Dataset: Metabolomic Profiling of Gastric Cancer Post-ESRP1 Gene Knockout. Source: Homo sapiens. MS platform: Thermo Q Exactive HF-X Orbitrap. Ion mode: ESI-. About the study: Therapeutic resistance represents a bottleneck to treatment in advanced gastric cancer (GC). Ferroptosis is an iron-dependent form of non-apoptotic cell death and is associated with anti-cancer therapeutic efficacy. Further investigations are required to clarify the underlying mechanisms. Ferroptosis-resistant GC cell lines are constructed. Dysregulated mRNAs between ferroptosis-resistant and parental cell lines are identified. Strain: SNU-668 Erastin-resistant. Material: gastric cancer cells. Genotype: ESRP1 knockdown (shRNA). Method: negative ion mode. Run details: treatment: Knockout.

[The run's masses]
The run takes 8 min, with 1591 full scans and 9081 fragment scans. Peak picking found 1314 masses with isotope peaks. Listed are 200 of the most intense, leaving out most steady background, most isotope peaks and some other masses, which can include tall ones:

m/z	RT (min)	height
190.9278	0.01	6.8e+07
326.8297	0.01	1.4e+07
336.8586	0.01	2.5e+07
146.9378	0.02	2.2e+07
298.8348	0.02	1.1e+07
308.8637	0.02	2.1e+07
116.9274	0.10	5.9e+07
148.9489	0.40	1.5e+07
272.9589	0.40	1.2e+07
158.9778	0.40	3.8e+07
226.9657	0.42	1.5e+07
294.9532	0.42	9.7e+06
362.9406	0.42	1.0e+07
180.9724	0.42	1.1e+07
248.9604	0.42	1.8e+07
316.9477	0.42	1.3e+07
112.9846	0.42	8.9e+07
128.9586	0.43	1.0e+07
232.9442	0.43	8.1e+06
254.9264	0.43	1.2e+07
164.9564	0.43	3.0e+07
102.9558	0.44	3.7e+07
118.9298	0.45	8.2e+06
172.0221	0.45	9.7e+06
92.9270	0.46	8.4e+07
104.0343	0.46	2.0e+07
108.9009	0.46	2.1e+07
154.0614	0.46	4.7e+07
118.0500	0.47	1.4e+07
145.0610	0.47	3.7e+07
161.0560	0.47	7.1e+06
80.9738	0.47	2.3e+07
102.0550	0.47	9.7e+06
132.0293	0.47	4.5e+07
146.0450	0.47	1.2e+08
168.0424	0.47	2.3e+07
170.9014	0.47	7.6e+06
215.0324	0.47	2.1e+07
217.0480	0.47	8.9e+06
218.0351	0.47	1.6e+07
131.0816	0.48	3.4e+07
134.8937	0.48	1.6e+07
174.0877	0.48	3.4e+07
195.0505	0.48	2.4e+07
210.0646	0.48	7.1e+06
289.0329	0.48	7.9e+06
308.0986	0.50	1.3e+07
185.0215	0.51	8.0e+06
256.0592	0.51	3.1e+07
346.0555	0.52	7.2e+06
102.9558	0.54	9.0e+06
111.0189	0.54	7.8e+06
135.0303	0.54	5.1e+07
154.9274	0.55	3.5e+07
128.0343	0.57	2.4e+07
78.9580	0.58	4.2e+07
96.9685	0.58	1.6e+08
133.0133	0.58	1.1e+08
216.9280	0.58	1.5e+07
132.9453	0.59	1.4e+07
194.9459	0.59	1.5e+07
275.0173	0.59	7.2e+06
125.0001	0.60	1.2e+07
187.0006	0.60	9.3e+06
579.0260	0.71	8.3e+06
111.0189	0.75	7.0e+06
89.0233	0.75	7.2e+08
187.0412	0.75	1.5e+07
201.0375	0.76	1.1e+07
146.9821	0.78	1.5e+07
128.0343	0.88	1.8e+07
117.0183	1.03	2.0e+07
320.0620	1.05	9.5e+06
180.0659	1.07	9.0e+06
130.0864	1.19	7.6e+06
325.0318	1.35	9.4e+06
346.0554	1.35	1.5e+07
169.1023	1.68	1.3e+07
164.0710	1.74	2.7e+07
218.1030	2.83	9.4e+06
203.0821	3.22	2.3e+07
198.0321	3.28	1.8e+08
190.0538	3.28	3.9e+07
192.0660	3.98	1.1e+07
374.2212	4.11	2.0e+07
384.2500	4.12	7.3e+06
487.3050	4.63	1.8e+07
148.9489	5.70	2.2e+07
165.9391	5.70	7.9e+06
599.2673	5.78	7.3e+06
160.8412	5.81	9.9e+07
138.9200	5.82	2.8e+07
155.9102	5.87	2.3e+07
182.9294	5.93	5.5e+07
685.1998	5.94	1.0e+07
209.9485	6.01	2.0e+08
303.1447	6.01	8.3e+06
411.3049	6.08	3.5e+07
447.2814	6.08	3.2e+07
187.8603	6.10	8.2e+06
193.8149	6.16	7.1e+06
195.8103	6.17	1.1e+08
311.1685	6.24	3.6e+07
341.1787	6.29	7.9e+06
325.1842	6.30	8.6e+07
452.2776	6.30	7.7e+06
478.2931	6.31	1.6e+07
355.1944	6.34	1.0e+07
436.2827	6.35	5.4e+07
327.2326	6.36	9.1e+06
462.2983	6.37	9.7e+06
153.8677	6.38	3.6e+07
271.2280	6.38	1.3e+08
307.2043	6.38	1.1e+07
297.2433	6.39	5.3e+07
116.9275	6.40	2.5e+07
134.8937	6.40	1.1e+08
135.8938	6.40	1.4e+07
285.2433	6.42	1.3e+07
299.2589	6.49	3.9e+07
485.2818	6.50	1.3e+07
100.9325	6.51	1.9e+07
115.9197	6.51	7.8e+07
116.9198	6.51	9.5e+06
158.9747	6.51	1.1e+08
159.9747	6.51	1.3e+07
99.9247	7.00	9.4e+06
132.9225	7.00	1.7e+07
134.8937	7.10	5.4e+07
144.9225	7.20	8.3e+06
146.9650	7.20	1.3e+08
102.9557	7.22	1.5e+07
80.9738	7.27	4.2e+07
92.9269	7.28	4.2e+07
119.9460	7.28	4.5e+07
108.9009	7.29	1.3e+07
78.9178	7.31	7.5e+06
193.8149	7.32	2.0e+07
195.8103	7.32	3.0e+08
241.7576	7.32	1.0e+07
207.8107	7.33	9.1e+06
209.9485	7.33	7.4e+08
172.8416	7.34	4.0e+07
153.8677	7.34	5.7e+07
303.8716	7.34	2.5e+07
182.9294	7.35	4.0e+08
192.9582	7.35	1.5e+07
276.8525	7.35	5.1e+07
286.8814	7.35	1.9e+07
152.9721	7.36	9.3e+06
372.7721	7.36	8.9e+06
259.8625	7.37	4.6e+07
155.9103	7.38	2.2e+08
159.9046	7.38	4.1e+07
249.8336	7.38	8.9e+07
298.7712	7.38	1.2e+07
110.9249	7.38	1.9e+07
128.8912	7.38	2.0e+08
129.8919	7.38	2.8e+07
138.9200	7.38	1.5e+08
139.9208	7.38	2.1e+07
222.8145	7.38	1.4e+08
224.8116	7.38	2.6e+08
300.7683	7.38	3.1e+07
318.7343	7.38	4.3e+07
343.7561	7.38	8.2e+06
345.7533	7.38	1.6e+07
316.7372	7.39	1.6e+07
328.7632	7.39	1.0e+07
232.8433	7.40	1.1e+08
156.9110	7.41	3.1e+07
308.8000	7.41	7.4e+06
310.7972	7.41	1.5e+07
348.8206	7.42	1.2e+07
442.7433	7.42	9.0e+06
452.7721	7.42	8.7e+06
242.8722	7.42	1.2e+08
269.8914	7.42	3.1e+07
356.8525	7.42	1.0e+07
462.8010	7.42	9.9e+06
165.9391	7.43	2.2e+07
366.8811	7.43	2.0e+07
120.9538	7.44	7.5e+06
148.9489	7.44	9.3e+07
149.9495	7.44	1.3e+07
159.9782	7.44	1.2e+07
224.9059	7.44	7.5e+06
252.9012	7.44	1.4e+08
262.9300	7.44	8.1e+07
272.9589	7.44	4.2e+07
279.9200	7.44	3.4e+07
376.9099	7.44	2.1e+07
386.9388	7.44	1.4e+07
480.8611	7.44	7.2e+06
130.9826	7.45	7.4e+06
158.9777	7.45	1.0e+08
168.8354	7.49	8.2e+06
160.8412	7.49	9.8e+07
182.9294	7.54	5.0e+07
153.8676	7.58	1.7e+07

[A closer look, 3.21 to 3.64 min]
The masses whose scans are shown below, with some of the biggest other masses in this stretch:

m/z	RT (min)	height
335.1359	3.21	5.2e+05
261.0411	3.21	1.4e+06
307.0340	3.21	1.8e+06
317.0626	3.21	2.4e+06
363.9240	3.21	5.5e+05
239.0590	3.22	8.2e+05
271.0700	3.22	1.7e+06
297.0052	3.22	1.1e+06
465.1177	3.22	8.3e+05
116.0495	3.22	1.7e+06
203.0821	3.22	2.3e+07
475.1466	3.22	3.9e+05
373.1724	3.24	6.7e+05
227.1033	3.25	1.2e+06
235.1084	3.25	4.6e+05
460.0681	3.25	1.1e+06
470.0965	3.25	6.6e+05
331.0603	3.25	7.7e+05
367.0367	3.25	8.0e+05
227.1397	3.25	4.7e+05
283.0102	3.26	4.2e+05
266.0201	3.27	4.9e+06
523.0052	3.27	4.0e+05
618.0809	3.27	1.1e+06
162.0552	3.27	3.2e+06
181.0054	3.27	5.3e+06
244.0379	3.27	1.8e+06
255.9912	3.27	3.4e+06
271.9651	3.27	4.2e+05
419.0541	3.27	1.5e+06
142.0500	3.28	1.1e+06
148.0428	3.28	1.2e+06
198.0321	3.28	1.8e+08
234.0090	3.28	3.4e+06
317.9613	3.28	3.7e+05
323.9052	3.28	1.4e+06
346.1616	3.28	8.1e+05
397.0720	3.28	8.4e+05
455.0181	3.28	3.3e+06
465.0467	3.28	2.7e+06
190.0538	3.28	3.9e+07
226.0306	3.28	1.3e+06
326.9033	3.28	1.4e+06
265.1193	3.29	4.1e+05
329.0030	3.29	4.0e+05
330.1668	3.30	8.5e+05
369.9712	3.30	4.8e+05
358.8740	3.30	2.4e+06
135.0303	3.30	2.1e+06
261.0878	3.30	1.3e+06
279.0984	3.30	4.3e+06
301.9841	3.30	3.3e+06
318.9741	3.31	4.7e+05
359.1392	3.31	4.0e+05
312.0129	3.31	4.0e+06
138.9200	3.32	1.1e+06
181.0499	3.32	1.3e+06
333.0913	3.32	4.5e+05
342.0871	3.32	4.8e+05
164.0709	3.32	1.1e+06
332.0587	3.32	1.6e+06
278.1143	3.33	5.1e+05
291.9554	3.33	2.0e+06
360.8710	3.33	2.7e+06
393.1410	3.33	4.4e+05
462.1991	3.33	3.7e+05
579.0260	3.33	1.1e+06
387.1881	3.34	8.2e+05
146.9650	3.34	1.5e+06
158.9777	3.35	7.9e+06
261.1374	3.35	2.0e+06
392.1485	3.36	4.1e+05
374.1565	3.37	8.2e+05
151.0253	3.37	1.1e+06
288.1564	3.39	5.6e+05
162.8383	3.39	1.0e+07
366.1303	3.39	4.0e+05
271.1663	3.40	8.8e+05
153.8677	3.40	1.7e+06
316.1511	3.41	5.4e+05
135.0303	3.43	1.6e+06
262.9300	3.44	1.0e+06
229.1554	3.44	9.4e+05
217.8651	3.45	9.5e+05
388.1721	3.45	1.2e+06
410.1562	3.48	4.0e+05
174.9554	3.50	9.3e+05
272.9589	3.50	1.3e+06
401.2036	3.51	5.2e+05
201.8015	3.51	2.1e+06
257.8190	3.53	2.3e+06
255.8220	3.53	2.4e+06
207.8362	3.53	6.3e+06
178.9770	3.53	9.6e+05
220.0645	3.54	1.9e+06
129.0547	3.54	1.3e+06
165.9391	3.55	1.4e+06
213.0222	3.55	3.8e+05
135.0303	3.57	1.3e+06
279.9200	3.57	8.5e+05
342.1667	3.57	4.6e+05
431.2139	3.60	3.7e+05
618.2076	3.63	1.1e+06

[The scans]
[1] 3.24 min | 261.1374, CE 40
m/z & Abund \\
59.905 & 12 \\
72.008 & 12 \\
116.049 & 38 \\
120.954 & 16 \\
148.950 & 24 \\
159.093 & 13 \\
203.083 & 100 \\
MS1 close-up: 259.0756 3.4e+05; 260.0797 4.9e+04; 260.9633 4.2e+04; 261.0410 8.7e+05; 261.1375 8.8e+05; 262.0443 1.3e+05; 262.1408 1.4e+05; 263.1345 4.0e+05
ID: Reads as inorganic or metal-containing ion. A better scan would help confirm this. The spectrum may be mixed.

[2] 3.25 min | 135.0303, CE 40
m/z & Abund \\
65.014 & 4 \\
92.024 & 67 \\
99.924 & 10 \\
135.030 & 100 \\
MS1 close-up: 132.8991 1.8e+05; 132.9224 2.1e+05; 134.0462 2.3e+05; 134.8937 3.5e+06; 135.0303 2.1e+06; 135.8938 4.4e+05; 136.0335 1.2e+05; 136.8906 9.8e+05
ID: The ion is C4H7O5-. May be an in-source fragment. The spectrum may be mixed.

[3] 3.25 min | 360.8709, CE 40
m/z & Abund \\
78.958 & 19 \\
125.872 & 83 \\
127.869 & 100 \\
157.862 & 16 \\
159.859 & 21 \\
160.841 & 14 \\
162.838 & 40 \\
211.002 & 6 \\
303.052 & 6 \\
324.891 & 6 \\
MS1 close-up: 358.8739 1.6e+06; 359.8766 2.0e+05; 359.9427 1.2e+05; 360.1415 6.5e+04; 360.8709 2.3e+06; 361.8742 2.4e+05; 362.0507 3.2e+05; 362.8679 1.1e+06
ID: Reads as inorganic or metal-containing ion.

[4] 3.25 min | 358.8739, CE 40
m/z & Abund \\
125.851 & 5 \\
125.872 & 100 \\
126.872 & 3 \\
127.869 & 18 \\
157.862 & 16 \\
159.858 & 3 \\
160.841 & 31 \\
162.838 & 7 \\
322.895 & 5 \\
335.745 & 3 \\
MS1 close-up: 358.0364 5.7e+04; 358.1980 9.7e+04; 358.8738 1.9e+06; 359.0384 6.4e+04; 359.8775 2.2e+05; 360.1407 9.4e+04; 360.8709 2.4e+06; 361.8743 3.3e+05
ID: Reads as inorganic or metal-containing ion.

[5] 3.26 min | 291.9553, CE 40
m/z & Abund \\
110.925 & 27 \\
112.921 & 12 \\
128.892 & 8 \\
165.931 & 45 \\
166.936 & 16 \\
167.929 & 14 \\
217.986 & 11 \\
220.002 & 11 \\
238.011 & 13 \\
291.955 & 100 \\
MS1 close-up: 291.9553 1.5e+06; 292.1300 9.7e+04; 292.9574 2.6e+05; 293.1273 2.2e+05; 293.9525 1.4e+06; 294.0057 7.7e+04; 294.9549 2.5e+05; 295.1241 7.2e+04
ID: Reads as inorganic or metal-containing ion.

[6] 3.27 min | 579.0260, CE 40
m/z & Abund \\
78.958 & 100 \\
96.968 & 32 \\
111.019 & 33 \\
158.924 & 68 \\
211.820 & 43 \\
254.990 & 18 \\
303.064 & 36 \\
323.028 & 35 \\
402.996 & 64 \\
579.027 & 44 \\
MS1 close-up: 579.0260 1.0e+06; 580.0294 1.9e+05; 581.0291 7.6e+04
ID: Likely Uridine 5'-diphosphoglucuronic acid, O=C(O)C1OC(OP(=O)(O)OP(=O)(O)OCC2OC(n3ccc(=O)[nH]c3=O)C(O)C2O)C(O)C(O)C1O or a close isomer (C15H22N2O18P2, [M-H]-). Likely class: Pyrimidine nucleotides.
Assigned peaks:
- m/z 78.958 O3P-
- m/z 96.968 H2O4P-
- m/z 111.019 C4H3N2O2-
- m/z 254.990 C6H8O9P-
- m/z 323.028 C7H17O10P2-
- m/z 402.996 C14H13O10P2-
- m/z 579.027 C15H21N2O18P2- precursor

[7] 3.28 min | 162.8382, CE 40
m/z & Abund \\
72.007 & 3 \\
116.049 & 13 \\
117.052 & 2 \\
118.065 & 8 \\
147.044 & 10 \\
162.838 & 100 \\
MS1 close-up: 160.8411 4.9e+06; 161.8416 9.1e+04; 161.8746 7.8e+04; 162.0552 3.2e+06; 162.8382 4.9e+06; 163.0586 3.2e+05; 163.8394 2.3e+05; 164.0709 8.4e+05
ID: Reads as inorganic or metal-containing ion. A better scan would help confirm this.

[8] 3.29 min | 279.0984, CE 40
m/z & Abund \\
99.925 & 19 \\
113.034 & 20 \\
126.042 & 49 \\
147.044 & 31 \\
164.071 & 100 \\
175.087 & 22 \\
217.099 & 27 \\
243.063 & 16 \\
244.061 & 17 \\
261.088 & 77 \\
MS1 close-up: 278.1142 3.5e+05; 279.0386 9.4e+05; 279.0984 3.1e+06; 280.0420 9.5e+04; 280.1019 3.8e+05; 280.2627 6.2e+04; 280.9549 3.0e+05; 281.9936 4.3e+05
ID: [M-H]- of Asp-Phe (C13H16N2O5); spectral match. NC(CC(=O)O)C(=O)NC(Cc1ccccc1)C(=O)O.
Assigned peaks:
- m/z 113.034 C4H5N2O2-
- m/z 126.042 C5H6N2O2-•
- m/z 147.044 C9H7O2- (piece *C(Cc1ccccc1)C(=O)O)
- m/z 164.071 C9H10NO2- (piece *NC(Cc1ccccc1)C(=O)O)
- m/z 175.087 C10H11N2O-
- m/z 244.061 C13H10NO4-

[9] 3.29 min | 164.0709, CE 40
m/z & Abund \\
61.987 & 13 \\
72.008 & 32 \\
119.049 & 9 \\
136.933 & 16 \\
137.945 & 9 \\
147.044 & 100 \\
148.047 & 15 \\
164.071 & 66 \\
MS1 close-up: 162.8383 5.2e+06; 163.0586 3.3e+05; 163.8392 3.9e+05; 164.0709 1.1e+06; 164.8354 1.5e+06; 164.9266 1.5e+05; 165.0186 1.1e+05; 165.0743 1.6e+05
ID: The ion is C9H10NO2-. Likely class: Carboxylic acids and derivatives. A better scan would help confirm this. The spectrum may be mixed.
Assigned peaks:
- m/z 72.008 C2H2NO2-
- m/z 119.049 C8H7O-
- m/z 147.044 C9H7O2-
- m/z 164.071 C9H10NO2- precursor

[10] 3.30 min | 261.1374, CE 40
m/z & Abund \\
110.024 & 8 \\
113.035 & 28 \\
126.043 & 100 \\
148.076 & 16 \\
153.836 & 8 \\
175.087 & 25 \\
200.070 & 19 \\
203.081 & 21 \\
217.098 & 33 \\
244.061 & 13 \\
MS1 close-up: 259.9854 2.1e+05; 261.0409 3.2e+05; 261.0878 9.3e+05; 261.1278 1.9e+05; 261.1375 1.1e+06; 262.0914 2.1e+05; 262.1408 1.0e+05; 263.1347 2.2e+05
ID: Reads as inorganic or metal-containing ion. A better scan would help confirm this. The spectrum may be mixed.

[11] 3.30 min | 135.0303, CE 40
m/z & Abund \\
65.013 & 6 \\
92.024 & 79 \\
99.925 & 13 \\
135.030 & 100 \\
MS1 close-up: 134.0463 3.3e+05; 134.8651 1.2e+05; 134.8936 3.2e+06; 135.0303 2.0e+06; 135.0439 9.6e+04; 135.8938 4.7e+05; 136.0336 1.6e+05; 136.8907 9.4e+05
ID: The ion is C4H7O5-. May be an in-source fragment. The spectrum may be mixed.

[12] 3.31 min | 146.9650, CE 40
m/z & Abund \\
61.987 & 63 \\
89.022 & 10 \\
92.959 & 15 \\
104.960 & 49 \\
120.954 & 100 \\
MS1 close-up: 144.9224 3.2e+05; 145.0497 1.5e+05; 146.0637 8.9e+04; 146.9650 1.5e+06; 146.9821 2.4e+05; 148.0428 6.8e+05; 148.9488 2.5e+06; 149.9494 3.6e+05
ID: Reads as inorganic or metal-containing ion.

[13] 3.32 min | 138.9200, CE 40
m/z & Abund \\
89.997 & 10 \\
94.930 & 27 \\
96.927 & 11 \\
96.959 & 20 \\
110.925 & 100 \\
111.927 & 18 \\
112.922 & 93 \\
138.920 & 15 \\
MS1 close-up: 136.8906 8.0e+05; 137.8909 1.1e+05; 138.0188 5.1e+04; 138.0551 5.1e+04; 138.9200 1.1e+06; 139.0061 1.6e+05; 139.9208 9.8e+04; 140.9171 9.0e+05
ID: Reads as inorganic or metal-containing ion.

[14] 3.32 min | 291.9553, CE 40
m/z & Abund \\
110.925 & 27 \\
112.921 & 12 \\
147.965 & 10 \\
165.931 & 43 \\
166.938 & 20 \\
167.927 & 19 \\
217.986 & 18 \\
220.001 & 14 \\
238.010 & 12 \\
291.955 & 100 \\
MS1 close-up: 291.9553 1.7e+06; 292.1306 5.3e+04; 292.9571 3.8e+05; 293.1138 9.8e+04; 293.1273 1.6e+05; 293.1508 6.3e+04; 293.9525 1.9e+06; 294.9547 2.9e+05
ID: Reads as inorganic or metal-containing ion.

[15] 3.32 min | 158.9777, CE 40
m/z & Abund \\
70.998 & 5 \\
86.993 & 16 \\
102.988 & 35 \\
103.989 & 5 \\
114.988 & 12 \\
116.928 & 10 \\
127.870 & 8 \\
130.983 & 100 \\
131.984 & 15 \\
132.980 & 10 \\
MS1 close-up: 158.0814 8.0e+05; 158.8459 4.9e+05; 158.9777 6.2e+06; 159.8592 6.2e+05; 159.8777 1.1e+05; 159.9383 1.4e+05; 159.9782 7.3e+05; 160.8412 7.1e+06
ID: Neutral losses: CO to 130.983, CO2 to 114.988. Formula: undetermined. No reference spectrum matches.

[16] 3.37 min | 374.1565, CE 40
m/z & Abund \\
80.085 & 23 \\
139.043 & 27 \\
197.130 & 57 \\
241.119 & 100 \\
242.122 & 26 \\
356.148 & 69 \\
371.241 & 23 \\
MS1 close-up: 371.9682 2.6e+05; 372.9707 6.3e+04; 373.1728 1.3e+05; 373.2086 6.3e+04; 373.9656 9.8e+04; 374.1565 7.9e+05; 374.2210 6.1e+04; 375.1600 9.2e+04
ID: The ion is C15H24N3O8-. A better scan would help confirm this.

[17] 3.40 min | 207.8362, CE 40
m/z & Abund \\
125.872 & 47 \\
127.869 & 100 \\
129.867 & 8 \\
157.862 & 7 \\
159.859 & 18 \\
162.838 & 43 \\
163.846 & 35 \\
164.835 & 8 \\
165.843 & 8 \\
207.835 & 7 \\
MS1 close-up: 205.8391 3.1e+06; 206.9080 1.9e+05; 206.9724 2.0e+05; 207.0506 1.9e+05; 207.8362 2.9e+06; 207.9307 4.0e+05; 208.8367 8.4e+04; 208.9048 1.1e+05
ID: Reads as inorganic or metal-containing ion.

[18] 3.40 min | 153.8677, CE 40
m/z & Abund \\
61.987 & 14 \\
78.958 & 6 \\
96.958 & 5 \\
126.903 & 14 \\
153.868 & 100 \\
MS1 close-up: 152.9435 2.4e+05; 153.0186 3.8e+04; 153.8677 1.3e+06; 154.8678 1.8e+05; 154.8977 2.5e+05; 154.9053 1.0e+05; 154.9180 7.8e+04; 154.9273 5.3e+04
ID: Reads as inorganic or metal-containing ion.

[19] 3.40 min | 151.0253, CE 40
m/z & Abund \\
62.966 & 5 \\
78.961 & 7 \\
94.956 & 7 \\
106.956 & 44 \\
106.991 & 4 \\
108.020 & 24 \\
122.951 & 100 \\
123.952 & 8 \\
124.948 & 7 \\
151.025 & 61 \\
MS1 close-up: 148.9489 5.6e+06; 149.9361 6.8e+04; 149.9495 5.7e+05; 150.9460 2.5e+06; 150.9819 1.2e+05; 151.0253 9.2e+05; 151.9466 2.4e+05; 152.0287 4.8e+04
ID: Reads as inorganic or metal-containing ion. The spectrum may be mixed.

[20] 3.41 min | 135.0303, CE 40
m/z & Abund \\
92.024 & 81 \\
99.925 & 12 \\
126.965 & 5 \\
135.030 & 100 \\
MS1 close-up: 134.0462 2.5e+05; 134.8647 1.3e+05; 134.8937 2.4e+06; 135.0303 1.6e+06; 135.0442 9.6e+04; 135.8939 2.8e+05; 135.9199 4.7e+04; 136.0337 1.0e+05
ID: The ion is C4H7O5-. May be an in-source fragment. The spectrum may be mixed.

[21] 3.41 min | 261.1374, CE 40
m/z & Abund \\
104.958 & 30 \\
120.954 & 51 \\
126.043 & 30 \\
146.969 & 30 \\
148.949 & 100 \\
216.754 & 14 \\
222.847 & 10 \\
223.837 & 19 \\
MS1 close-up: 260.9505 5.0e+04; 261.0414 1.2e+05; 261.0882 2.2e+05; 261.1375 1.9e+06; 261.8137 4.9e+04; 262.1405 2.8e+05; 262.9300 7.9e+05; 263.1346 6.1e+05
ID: Reads as inorganic or metal-containing ion.

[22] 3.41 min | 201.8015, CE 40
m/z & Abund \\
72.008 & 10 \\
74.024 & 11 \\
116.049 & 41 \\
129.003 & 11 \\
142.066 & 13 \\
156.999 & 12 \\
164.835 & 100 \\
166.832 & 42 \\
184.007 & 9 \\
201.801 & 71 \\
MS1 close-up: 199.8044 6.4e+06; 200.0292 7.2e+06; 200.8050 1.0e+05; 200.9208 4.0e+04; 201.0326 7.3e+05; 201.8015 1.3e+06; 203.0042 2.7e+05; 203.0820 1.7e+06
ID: Reads as inorganic or metal-containing ion. A better scan would help confirm this.

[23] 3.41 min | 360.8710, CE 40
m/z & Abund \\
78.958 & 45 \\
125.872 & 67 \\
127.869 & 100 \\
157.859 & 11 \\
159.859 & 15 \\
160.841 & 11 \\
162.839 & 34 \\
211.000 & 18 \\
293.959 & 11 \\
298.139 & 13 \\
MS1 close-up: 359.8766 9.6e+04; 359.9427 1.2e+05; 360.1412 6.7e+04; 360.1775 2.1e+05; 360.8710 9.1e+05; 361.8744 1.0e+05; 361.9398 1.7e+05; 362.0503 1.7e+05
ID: Reads as inorganic or metal-containing ion.

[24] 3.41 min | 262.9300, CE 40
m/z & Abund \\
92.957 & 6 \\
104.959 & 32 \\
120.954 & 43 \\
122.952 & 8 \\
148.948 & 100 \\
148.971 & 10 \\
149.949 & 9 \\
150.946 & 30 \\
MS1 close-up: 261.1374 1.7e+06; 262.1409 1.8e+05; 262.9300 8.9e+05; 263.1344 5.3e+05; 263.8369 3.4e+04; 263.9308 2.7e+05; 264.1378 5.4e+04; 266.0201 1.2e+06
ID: Reads as inorganic or metal-containing ion.

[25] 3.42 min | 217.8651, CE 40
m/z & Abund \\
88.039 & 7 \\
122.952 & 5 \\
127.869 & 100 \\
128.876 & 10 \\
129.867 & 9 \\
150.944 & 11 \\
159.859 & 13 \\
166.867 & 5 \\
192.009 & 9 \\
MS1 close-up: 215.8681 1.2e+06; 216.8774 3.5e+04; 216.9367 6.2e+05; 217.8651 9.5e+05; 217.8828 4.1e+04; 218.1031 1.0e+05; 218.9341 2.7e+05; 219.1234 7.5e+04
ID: Reads as inorganic or metal-containing ion.

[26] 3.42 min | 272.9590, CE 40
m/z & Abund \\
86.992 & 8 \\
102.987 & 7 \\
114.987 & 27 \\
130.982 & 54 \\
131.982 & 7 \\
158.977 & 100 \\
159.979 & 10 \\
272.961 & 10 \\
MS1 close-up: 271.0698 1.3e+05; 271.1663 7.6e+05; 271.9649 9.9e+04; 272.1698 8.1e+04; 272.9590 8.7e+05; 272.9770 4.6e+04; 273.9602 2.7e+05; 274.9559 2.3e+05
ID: Reads as inorganic or metal-containing ion.

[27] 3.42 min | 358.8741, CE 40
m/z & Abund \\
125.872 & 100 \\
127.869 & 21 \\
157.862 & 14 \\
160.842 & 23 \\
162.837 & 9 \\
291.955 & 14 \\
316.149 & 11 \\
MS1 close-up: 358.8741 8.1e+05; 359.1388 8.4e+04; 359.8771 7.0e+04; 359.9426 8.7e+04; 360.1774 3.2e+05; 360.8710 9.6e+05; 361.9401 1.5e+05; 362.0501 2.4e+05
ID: Reads as inorganic or metal-containing ion.

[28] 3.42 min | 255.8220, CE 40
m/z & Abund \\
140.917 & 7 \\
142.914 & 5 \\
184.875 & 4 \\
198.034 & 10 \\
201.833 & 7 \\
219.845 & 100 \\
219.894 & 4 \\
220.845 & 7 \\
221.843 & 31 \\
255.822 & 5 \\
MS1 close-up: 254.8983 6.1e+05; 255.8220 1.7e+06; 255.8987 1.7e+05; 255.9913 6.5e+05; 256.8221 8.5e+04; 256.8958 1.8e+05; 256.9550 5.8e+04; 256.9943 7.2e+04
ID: Reads as inorganic or metal-containing ion.

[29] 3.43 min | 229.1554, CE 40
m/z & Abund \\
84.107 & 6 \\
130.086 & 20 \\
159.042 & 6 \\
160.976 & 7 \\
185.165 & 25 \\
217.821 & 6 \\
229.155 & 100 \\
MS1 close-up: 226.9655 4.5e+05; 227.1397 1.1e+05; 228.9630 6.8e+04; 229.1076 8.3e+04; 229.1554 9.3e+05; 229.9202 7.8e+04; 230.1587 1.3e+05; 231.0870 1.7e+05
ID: C11H21N2O3-; most likely C11H22N2O3 as [M-H]-. No structure assigned.
Structure candidates for C11H22N2O3 [M-H]-, most likely first:
- Valylleucine, CC(C)CC(NC(=O)C(N)C(C)C)C(=O)O: 0.25
- 2-(5-aminopentanoylamino)-4-methylpentanoic acid, CC(C)CC(NC(=O)CCCCN)C(=O)O: 0.19
- not listed: 0.56
Assigned peaks:
- m/z 130.086 C6H12NO2-
- m/z 185.165 C10H21N2O-
- m/z 229.155 C11H21N2O3- precursor

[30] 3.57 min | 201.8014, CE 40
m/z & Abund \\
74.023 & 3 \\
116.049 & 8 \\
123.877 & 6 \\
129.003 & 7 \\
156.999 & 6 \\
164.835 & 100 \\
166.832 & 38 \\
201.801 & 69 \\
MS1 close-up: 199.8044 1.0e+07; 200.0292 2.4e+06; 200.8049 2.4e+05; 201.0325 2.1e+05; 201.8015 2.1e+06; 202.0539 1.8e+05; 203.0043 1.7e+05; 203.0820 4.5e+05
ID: Reads as inorganic or metal-containing ion. A better scan would help confirm this.

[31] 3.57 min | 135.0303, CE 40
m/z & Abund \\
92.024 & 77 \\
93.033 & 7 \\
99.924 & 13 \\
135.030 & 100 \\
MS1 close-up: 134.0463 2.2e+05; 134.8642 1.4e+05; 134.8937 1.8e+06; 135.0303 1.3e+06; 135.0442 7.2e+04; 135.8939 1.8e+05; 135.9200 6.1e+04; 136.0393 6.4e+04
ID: Best ion formula, uncertain: C5H3N4O-. The spectrum may be mixed.
Assigned peaks:
- m/z 92.024 C4H2N3-
- m/z 135.030 C5H3N4O- precursor

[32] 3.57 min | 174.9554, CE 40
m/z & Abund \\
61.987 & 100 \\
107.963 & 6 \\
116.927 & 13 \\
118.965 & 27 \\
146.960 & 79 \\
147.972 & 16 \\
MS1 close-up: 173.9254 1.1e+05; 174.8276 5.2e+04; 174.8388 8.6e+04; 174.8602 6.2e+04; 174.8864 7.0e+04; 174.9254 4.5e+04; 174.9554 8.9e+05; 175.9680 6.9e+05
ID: Reads as inorganic or metal-containing ion.

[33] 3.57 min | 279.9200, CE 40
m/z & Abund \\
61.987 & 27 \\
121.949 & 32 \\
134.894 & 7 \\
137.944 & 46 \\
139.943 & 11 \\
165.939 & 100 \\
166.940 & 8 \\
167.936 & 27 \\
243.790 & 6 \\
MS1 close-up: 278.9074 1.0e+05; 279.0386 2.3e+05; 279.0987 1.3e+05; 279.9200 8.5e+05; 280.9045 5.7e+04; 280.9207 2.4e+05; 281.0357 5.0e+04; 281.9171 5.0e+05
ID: Reads as inorganic or metal-containing ion.

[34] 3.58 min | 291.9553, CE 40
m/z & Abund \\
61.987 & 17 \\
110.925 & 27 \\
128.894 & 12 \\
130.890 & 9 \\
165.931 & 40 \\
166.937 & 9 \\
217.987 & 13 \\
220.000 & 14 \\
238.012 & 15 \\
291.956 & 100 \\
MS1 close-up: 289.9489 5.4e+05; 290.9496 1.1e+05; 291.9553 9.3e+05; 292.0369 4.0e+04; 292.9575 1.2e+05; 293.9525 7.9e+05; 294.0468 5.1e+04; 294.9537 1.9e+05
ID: Reads as inorganic or metal-containing ion.

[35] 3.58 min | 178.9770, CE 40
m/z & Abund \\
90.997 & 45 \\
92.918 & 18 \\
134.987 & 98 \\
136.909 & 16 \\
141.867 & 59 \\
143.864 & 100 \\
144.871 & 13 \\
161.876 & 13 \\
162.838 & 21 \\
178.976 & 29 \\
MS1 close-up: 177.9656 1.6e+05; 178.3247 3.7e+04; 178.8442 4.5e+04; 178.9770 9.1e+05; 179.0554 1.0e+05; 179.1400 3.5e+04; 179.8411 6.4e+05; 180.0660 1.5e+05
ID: Reads as inorganic or metal-containing ion.

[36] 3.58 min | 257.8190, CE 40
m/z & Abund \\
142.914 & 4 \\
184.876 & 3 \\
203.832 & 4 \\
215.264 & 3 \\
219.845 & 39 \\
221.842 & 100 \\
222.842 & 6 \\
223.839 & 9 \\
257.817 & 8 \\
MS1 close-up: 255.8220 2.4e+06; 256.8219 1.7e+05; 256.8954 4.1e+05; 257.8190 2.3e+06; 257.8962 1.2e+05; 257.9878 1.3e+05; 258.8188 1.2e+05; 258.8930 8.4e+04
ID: Reads as inorganic or metal-containing ion.

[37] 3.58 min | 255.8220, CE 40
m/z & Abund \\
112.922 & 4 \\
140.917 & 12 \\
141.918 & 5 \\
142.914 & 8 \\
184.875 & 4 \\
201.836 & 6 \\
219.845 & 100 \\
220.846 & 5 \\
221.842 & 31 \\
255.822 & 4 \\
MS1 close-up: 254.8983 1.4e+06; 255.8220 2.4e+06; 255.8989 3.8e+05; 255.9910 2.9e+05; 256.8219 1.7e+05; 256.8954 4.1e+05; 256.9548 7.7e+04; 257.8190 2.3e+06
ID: Reads as inorganic or metal-containing ion.

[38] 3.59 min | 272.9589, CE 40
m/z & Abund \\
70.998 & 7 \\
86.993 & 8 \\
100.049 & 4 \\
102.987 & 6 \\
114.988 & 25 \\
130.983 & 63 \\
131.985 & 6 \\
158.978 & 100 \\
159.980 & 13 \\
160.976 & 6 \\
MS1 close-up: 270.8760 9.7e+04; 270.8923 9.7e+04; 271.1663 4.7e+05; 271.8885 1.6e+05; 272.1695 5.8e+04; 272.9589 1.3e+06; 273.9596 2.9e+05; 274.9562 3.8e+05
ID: Reads as inorganic or metal-containing ion.

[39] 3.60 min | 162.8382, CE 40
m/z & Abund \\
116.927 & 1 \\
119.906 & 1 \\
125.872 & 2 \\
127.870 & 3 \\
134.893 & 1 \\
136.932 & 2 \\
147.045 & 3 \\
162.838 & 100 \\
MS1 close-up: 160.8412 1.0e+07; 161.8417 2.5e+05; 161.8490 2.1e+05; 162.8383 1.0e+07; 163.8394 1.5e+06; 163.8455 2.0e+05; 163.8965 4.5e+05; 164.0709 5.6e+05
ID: Reads as inorganic or metal-containing ion.

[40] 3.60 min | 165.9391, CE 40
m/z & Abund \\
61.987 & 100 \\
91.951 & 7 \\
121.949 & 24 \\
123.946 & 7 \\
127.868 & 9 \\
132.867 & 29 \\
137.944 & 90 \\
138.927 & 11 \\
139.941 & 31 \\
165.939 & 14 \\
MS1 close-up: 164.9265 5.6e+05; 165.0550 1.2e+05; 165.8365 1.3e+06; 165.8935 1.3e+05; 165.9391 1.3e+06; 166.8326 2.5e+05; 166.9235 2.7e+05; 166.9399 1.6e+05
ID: Reads as inorganic or metal-containing ion. The spectrum may be mixed.

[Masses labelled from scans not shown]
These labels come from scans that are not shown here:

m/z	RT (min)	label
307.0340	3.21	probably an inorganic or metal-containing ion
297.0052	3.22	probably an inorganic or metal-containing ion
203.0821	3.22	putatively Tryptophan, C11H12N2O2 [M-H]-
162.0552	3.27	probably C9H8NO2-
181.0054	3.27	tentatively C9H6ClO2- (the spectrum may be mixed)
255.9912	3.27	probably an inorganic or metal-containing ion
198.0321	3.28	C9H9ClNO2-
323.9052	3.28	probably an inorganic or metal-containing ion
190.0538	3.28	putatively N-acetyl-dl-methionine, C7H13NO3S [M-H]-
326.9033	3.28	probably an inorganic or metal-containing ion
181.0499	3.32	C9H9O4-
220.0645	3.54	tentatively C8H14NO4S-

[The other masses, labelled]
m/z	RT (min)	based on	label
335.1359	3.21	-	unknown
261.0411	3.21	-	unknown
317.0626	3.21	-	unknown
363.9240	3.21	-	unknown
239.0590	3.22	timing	probably [M+Cl]- of the molecule that gives 203.0821 (putatively Tryptophan)
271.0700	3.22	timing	probably [M-H+HCOONa]- of the molecule that gives 203.0821 (putatively Tryptophan)
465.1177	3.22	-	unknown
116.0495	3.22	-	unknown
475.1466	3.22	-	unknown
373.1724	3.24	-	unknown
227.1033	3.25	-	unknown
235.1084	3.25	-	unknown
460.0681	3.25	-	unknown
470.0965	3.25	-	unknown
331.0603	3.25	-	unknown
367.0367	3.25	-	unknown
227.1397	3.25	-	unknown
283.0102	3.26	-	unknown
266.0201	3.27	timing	probably [M-H+HCOONa]- of the molecule that gives 198.0321 (C9H10ClNO2)
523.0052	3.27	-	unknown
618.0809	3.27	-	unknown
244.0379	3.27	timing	probably [M+HCOO]- of the molecule that gives 198.0321 (C9H10ClNO2)
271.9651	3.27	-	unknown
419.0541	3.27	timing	probably [2M+Na-2H]- of the molecule that gives 198.0321 (C9H10ClNO2)
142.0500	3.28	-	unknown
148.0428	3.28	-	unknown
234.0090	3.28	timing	probably [M+Cl]- of the molecule that gives 198.0321 (C9H10ClNO2)
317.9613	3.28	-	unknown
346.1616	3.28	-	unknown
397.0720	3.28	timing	probably [2M-H]- of the molecule that gives 198.0321 (C9H10ClNO2)
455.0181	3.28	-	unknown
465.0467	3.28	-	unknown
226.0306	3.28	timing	probably [M+Cl]- of the molecule that gives 190.0538 (putatively N-acetyl-dl-methionine)
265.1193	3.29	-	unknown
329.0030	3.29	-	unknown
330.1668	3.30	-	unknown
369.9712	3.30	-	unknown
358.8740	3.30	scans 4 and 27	probably an inorganic or metal-containing ion
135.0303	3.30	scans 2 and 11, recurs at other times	probably C4H7O5- (the spectrum may be mixed) (perhaps background, or a peak's tail)
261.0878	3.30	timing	probably [M-H-H2O]- of the molecule that gives 279.0984 (putatively Asp-Phe)
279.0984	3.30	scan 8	putatively Asp-Phe, C13H16N2O5 [M-H]-
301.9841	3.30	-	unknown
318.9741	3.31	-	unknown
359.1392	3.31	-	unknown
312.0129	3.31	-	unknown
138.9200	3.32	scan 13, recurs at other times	probably an inorganic or metal-containing ion (perhaps background, or a peak's tail)
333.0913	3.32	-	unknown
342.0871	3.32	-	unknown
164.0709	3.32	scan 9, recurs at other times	probably C9H10NO2- (the spectrum may be mixed) (perhaps background, or a peak's tail)
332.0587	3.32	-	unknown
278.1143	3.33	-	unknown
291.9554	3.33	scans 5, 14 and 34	probably an inorganic or metal-containing ion
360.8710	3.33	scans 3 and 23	probably an inorganic or metal-containing ion
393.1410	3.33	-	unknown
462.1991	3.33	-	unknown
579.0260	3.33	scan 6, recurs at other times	likely Uridine 5'-diphosphoglucuronic acid or an isomer, C15H22N2O18P2 [M-H]- (perhaps background, or a peak's tail)
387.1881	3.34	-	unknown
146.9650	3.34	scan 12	probably an inorganic or metal-containing ion
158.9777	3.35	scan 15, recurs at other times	unknown (perhaps background, or a peak's tail)
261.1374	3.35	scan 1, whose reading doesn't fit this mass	unknown
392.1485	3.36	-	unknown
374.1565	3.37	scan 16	probably C15H24N3O8-
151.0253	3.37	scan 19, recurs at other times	probably an inorganic or metal-containing ion (perhaps background, or a peak's tail)
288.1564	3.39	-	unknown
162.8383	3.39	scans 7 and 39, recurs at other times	probably an inorganic or metal-containing ion (perhaps background, or a peak's tail)
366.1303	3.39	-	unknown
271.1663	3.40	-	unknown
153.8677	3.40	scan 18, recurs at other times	probably an inorganic or metal-containing ion (perhaps background, or a peak's tail)
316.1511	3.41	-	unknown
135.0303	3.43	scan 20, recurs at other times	probably C4H7O5- (the spectrum may be mixed) (perhaps background, or a peak's tail)
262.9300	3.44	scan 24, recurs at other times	probably an inorganic or metal-containing ion (perhaps background, or a peak's tail)
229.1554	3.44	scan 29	probably C11H22N2O3 [M-H]-
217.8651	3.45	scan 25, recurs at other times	probably an inorganic or metal-containing ion (perhaps background, or a peak's tail)
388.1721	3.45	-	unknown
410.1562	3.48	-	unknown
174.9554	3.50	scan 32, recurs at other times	probably an inorganic or metal-containing ion (perhaps background, or a peak's tail)
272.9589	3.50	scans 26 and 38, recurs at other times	probably an inorganic or metal-containing ion (perhaps background, or a peak's tail)
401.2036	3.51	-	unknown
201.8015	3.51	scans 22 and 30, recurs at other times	probably an inorganic or metal-containing ion (perhaps background, or a peak's tail)
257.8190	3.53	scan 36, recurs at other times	probably an inorganic or metal-containing ion (perhaps background, or a peak's tail)
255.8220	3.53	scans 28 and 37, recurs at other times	probably an inorganic or metal-containing ion (perhaps background, or a peak's tail)
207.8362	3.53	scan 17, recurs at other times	probably an inorganic or metal-containing ion (perhaps background, or a peak's tail)
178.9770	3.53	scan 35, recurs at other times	probably an inorganic or metal-containing ion (perhaps background, or a peak's tail)
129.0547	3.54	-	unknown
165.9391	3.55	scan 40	probably an inorganic or metal-containing ion
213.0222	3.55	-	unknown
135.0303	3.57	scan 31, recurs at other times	tentatively C5H3N4O- (the spectrum may be mixed) (perhaps background, or a peak's tail)
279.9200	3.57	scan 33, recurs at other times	probably an inorganic or metal-containing ion (perhaps background, or a peak's tail)
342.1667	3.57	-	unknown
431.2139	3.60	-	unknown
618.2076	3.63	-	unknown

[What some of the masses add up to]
- At 3.22 min, 3 masses probably come from one molecule, putatively Tryptophan (C11H12N2O2): 203.0821 [M-H]-, 239.0590 [M+Cl]- and 271.0700 [M-H+HCOONa]-.
- At 3.28 min, 6 masses probably come from one molecule, C9H10ClNO2: 198.0321 [M-H]-, 244.0379 [M+HCOO]-, 234.0090 [M+Cl]-, 266.0201 [M-H+HCOONa]-, 397.0720 [2M-H]- and 419.0541 [2M+Na-2H]-.
- At 3.28 min, 2 masses probably come from one molecule, putatively N-acetyl-dl-methionine (C7H13NO3S): 190.0538 [M-H]- and 226.0306 [M+Cl]-.
- At 3.30 min, 2 masses probably come from one molecule, putatively Asp-Phe (C13H16N2O5): 279.0984 [M-H]- and 261.0878 [M-H-H2O]-.